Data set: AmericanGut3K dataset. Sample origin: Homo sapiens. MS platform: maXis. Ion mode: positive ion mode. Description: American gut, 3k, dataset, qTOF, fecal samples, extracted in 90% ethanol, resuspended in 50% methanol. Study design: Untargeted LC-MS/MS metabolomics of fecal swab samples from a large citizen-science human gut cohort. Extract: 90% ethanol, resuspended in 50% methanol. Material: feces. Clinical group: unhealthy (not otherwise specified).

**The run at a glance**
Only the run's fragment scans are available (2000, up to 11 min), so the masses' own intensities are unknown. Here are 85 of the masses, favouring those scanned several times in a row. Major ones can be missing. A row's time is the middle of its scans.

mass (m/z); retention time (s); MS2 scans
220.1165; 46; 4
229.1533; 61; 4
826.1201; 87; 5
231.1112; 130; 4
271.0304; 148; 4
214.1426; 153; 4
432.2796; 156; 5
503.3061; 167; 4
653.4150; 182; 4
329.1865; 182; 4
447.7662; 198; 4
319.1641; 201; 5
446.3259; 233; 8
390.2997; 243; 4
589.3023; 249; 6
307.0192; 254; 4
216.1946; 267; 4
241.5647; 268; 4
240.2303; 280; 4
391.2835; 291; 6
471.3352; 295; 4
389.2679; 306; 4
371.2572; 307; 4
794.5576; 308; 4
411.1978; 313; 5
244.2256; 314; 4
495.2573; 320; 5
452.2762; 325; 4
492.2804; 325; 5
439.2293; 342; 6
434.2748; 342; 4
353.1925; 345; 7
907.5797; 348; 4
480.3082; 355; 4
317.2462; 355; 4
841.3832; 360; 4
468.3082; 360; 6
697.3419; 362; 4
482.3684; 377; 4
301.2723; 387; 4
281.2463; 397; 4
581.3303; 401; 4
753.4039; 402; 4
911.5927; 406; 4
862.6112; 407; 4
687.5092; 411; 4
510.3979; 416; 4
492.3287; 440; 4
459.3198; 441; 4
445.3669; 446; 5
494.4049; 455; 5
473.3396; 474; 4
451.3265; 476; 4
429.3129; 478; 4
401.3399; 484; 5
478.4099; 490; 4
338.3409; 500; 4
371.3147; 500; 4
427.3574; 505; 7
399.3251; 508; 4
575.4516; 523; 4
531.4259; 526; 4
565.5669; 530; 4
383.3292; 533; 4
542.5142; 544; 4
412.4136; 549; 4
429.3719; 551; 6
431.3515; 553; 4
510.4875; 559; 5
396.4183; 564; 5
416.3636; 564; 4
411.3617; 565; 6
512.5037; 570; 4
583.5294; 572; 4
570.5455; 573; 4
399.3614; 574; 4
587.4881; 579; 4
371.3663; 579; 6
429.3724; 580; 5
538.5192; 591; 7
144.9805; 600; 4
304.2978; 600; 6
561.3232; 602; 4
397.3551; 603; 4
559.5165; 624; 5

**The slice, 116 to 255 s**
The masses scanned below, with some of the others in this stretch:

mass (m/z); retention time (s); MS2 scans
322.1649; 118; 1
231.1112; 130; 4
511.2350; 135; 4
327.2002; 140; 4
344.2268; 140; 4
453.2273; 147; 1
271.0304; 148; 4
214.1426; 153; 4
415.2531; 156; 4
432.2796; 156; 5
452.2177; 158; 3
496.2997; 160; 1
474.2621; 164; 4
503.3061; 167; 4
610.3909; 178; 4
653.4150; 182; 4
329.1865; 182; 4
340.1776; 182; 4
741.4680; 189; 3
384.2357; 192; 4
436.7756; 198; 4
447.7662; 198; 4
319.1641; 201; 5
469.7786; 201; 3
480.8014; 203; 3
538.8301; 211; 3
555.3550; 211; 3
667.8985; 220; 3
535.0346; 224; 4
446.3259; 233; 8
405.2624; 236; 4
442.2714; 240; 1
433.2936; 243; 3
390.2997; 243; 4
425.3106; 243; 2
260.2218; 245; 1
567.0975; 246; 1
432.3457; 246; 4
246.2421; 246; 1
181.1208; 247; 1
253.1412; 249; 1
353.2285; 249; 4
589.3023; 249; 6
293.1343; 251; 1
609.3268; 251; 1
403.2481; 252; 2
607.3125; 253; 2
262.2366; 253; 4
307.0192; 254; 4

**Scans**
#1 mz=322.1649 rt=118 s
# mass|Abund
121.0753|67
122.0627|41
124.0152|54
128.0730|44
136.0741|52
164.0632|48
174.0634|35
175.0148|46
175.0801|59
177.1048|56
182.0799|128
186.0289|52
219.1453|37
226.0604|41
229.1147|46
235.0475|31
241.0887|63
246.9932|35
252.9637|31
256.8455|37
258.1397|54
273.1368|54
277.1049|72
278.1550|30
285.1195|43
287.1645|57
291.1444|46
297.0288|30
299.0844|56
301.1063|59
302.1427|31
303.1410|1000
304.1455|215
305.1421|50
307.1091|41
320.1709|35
Tentative composition C17H24NO5+.

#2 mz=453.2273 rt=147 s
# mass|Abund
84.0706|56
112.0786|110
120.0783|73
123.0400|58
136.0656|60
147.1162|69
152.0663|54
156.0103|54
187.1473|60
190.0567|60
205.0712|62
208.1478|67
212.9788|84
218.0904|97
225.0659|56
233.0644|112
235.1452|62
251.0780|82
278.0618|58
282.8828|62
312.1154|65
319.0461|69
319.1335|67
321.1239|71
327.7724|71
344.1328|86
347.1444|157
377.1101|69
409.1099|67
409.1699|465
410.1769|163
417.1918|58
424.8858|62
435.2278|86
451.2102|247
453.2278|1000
Low-mass fragments fit 147.1162 C11H15+. No formula scored well. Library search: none.

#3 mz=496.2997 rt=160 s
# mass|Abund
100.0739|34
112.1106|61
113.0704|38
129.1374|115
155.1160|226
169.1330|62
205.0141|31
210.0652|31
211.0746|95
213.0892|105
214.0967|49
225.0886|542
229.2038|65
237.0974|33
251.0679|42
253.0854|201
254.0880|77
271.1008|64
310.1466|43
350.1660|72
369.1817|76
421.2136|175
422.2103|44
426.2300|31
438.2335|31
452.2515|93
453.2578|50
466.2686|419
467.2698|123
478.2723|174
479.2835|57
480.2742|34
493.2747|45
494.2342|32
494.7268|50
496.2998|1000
Low-mass fragments fit 169.1330 C9H17N2O+, 129.1374 C7H17N2+, 113.0704 C5H9N2O+, 112.1106 C7H14N+. No formula scored well. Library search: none.

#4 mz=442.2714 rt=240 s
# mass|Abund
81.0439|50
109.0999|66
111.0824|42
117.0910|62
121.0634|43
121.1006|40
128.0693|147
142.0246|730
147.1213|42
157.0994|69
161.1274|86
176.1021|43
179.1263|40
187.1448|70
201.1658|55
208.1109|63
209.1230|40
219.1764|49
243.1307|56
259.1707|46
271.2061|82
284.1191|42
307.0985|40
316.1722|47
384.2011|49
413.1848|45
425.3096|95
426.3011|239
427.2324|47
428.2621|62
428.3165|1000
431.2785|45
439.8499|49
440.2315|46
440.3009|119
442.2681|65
Low-mass fragments fit 157.0994 C12H13+, 117.0910 C6H13O2+, 109.0999 C8H13+, 81.0439 C4H5N2+. No formula scored well. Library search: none.

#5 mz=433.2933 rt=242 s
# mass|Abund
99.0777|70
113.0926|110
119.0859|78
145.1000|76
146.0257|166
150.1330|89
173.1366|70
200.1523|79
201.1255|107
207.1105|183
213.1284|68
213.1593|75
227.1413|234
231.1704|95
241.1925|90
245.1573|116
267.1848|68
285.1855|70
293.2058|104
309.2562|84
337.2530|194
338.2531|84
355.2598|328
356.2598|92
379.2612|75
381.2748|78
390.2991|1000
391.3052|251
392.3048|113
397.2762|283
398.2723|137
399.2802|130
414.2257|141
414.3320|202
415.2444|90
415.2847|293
Tentative composition C26H41O5+. Some main peaks are unassigned, so the spectrum may be mixed.

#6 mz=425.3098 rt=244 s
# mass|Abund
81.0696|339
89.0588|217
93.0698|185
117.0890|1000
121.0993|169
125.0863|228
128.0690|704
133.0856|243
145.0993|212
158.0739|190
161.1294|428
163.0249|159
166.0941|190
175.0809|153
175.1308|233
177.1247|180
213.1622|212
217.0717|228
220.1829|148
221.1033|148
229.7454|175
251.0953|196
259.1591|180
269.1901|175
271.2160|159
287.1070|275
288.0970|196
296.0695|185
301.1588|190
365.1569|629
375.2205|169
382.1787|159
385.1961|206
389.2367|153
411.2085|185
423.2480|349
[M+H]+ of C21H44O8; a weak lead is PPG (7), CC(O)COC(C)COC(C)COC(C)COC(C)COC(C)COC(C)CO or something close to it.

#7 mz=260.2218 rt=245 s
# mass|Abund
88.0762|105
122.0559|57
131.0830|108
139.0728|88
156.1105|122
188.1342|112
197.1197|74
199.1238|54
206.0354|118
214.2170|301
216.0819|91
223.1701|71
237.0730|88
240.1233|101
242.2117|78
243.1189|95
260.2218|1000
Tentative composition C14H30NO3+. This scan alone may not settle the call.

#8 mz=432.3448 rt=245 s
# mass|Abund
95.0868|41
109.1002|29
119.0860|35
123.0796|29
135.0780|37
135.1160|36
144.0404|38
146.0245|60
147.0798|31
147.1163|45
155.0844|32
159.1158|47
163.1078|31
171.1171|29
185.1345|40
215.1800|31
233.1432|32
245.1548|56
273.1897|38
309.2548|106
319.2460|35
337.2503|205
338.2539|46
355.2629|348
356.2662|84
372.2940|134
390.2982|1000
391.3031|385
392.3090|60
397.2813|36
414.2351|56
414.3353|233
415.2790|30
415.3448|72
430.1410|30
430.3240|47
Ion C27H46NO3+, likely [M+H]+ of C27H45NO3; structure open.
Chance of each structure for C27H45NO3 [M+H]+:
0.21 CC(C)NC(=O)CCC(C)C1CCC2C3CCC4CC(O)CCC4(C)C3CC(=O)C12C
0.07 CC(C)NC1CCC2(C)C(CC(=O)C3C2CCC2(C)C(C(C)CCC(=O)O)CCC32)C1
0.06 CC(C)NC(=O)CCC(C)C1CCC2C3CC(=O)C4CC(O)CCC4(C)C3CCC12C
0.66 other
Annotated peaks:
147.1163 = C11H15+
159.1158 = C12H15+
337.2503 = C24H33O+
390.2982 = C24H40NO3+ (loss of C3H6)
414.3353 = C27H44NO2+ (loss of H2O)

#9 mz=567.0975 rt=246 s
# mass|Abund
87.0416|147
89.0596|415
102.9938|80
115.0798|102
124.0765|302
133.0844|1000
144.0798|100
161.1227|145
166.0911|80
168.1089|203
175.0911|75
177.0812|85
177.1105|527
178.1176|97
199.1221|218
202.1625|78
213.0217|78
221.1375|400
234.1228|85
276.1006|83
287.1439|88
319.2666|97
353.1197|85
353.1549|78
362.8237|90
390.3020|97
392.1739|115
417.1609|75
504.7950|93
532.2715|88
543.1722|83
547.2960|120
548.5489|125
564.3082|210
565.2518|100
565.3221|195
Low-mass fragments fit 144.0798 C10H10N+, 89.0596 C4H9O2+. Possible markers: 89.0596 (polyethylene glycol unit). No formula scored well. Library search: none.

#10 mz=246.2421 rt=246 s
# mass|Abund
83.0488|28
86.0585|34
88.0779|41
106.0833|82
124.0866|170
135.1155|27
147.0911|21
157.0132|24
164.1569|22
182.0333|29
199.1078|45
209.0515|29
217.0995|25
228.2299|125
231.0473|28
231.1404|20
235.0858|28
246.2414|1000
Tentative composition C14H32NO2+.

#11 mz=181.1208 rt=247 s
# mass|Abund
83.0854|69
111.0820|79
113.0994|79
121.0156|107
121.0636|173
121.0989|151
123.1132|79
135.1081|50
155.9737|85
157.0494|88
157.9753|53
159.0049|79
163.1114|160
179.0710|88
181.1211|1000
Tentative composition C11H17O2+.

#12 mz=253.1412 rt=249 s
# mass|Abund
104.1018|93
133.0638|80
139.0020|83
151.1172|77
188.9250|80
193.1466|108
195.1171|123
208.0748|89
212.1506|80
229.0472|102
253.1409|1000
Tentative composition C12H22NaO4+. This scan alone may not settle the call.

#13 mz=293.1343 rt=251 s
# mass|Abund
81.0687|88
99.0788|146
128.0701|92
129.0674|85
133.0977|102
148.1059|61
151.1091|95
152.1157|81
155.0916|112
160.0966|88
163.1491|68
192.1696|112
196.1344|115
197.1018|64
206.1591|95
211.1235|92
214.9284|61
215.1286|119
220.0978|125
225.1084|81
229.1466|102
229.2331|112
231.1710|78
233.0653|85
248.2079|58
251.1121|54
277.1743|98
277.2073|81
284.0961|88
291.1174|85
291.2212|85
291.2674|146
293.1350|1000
Tentative composition C14H22NaO5+. This scan alone may not settle the call.

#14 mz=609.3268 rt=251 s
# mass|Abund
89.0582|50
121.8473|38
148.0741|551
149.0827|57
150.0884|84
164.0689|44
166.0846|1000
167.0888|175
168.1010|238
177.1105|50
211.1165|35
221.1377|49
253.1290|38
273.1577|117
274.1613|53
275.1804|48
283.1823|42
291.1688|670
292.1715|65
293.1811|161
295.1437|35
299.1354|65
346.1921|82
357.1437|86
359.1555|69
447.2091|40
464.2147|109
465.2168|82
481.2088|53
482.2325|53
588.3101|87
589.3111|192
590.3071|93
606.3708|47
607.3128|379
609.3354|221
Ion C33H45N4O7+, likely [M+H]+ of C33H44N4O7; structure open. Likely class: Tetrapyrroles and derivatives.
Chance of each structure for C33H44N4O7 [M+H]+:
0.06 CCC1=C(C)C(Cc2[nH]c(Cc3[nH]c(CC4NC(=O)C(C)=C4CCO)c(C)c3CCC(=O)O)c(CCC(=O)O)c2C)NC1=O
0.05 CCC1C(=O)NC(Cc2[nH]c(Cc3[nH]c(C=C4NC(=O)C(C)C4CC)c(C)c3CCC(=O)O)c(CCC(=O)O)c2C)C1=CO
0.04 CCC1=C(C)C(O)(Cc2[nH]c(Cc3[nH]c(C=C4NC(=O)C(C)C4CC)c(C)c3CCC(=O)O)c(CCC(=O)O)c2C)NC1=O
0.85 other
Annotated peaks:
148.0741 = C9H10NO+
164.0689 = C9H10NO2+
166.0846 = C9H12NO2+
168.1010 = C9H14NO2+
273.1577 = C16H21N2O2+
283.1823 = C11H27N2O6+
291.1688 = C16H23N2O3+
299.1354 = C17H19N2O3+
346.1921 = C15H28N3O6+
465.2168 = C30H29N2O3+
481.2088 = C30H29N2O4+

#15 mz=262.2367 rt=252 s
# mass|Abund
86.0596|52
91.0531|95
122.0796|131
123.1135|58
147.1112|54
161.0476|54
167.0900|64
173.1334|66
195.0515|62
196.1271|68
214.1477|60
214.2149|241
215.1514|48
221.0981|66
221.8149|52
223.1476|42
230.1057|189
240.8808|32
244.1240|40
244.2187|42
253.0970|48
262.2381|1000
Low-mass fragments fit 122.0796 C4H12NO3+. No formula scored well. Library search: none.

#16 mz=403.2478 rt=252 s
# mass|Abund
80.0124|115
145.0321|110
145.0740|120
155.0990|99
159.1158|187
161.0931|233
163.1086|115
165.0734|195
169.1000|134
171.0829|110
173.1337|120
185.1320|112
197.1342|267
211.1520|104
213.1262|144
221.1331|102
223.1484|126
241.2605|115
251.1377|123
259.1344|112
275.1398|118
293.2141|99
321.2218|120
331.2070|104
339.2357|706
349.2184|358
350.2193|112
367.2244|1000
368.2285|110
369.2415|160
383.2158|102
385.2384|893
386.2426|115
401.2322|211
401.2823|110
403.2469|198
The ion is C24H35O5+.

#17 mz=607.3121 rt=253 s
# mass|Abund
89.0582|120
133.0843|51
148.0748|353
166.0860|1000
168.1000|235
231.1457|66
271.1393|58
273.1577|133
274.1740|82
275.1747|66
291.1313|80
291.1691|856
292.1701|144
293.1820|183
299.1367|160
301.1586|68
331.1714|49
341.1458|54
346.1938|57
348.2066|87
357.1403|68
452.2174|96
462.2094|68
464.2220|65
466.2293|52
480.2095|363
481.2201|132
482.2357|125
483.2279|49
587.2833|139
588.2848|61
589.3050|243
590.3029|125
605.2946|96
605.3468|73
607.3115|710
Ion C33H43N4O7+, likely [M+H]+ of C33H42N4O7; structure open.
Annotated peaks:
148.0748 = C9H10NO+
166.0860 = C9H12NO2+
168.1000 = C9H14NO2+
231.1457 = C14H19N2O+
273.1577 = C16H21N2O2+
274.1740 = C12H24N3O4+
275.1747 = C16H23N2O2+
291.1313 = C15H19N2O4+
291.1691 = C16H23N2O3+
293.1820 = C16H25N2O3+
299.1367 = C17H19N2O3+
341.1458 = C19H21N2O4+
346.1938 = C15H28N3O6+
348.2066 = C22H26N3O+
357.1403 = C19H21N2O5+
466.2293 = C26H32N3O5+
481.2201 = C28H33O7+
607.3115 = C33H43N4O7+ precursor

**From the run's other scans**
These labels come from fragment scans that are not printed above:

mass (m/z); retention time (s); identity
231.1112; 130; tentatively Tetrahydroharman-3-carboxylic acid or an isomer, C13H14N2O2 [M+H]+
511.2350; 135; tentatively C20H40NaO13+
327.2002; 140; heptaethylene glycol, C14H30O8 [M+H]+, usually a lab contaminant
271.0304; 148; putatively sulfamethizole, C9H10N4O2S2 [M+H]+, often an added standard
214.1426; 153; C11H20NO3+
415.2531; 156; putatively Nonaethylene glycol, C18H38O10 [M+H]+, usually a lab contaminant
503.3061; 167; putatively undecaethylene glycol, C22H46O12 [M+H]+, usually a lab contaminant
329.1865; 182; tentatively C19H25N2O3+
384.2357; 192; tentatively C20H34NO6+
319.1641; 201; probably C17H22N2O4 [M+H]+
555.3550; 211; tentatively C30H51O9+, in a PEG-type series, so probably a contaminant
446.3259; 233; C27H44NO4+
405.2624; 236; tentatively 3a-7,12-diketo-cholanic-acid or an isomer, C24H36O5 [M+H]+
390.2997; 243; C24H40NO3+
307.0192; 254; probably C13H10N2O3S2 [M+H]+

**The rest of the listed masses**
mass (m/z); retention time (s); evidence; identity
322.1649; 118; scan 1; tentatively C17H24NO5+
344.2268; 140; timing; probably [M+NH4]+ of the molecule that gives 327.2002 (heptaethylene glycol), usually a lab contaminant
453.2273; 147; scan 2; not assigned
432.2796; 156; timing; probably [M+NH4]+ of the molecule that gives 415.2531 (putatively Nonaethylene glycol), usually a lab contaminant
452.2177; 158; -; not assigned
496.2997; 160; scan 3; not assigned
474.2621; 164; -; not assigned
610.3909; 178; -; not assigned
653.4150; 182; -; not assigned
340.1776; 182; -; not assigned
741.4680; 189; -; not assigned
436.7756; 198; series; likely a PEG-type polymer or detergent, one of a series 44.026 Da apart in neutral mass
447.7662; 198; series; likely a PEG-type polymer or detergent, one of a series 44.026 Da apart in neutral mass
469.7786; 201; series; likely a PEG-type polymer or detergent, one of a series 44.026 Da apart in neutral mass
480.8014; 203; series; likely a PEG-type polymer or detergent, one of a series 44.026 Da apart in neutral mass
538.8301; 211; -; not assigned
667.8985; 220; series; likely a PEG-type polymer or detergent, one of a series 44.026 Da apart in neutral mass
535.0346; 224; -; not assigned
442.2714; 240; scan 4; not assigned
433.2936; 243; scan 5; tentatively C26H41O5+ (the spectrum may be mixed)
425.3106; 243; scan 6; tentatively PPG (7) or an isomer, C21H44O8 [M+H]+, usually a lab contaminant
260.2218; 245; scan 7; tentatively C14H30NO3+
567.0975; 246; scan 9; not assigned
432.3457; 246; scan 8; probably C27H45NO3 [M+H]+
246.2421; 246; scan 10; tentatively C14H32NO2+
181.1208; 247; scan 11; tentatively C11H17O2+
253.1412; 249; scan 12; tentatively C12H22NaO4+
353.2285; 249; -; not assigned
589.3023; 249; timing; probably [M+H-H2O]+ of the molecule that gives 607.3125 (C33H42N4O7)
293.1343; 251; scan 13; tentatively C14H22NaO5+
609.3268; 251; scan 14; probably C33H44N4O7 [M+H]+
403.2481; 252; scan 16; probably C24H35O5+
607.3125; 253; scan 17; probably C33H42N4O7 [M+H]+
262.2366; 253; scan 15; not assigned

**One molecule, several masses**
- At 140 s, 2 masses probably come from one molecule, heptaethylene glycol (C14H30O8), usually a lab contaminant: 327.2002 [M+H]+ and 344.2268 [M+NH4]+.
- At 156 s, 2 masses probably come from one molecule, putatively Nonaethylene glycol (C18H38O10), usually a lab contaminant: 415.2531 [M+H]+ and 432.2796 [M+NH4]+.
- At 253 s, 2 masses probably come from one molecule, C33H42N4O7: 607.3125 [M+H]+ and 589.3023 [M+H-H2O]+.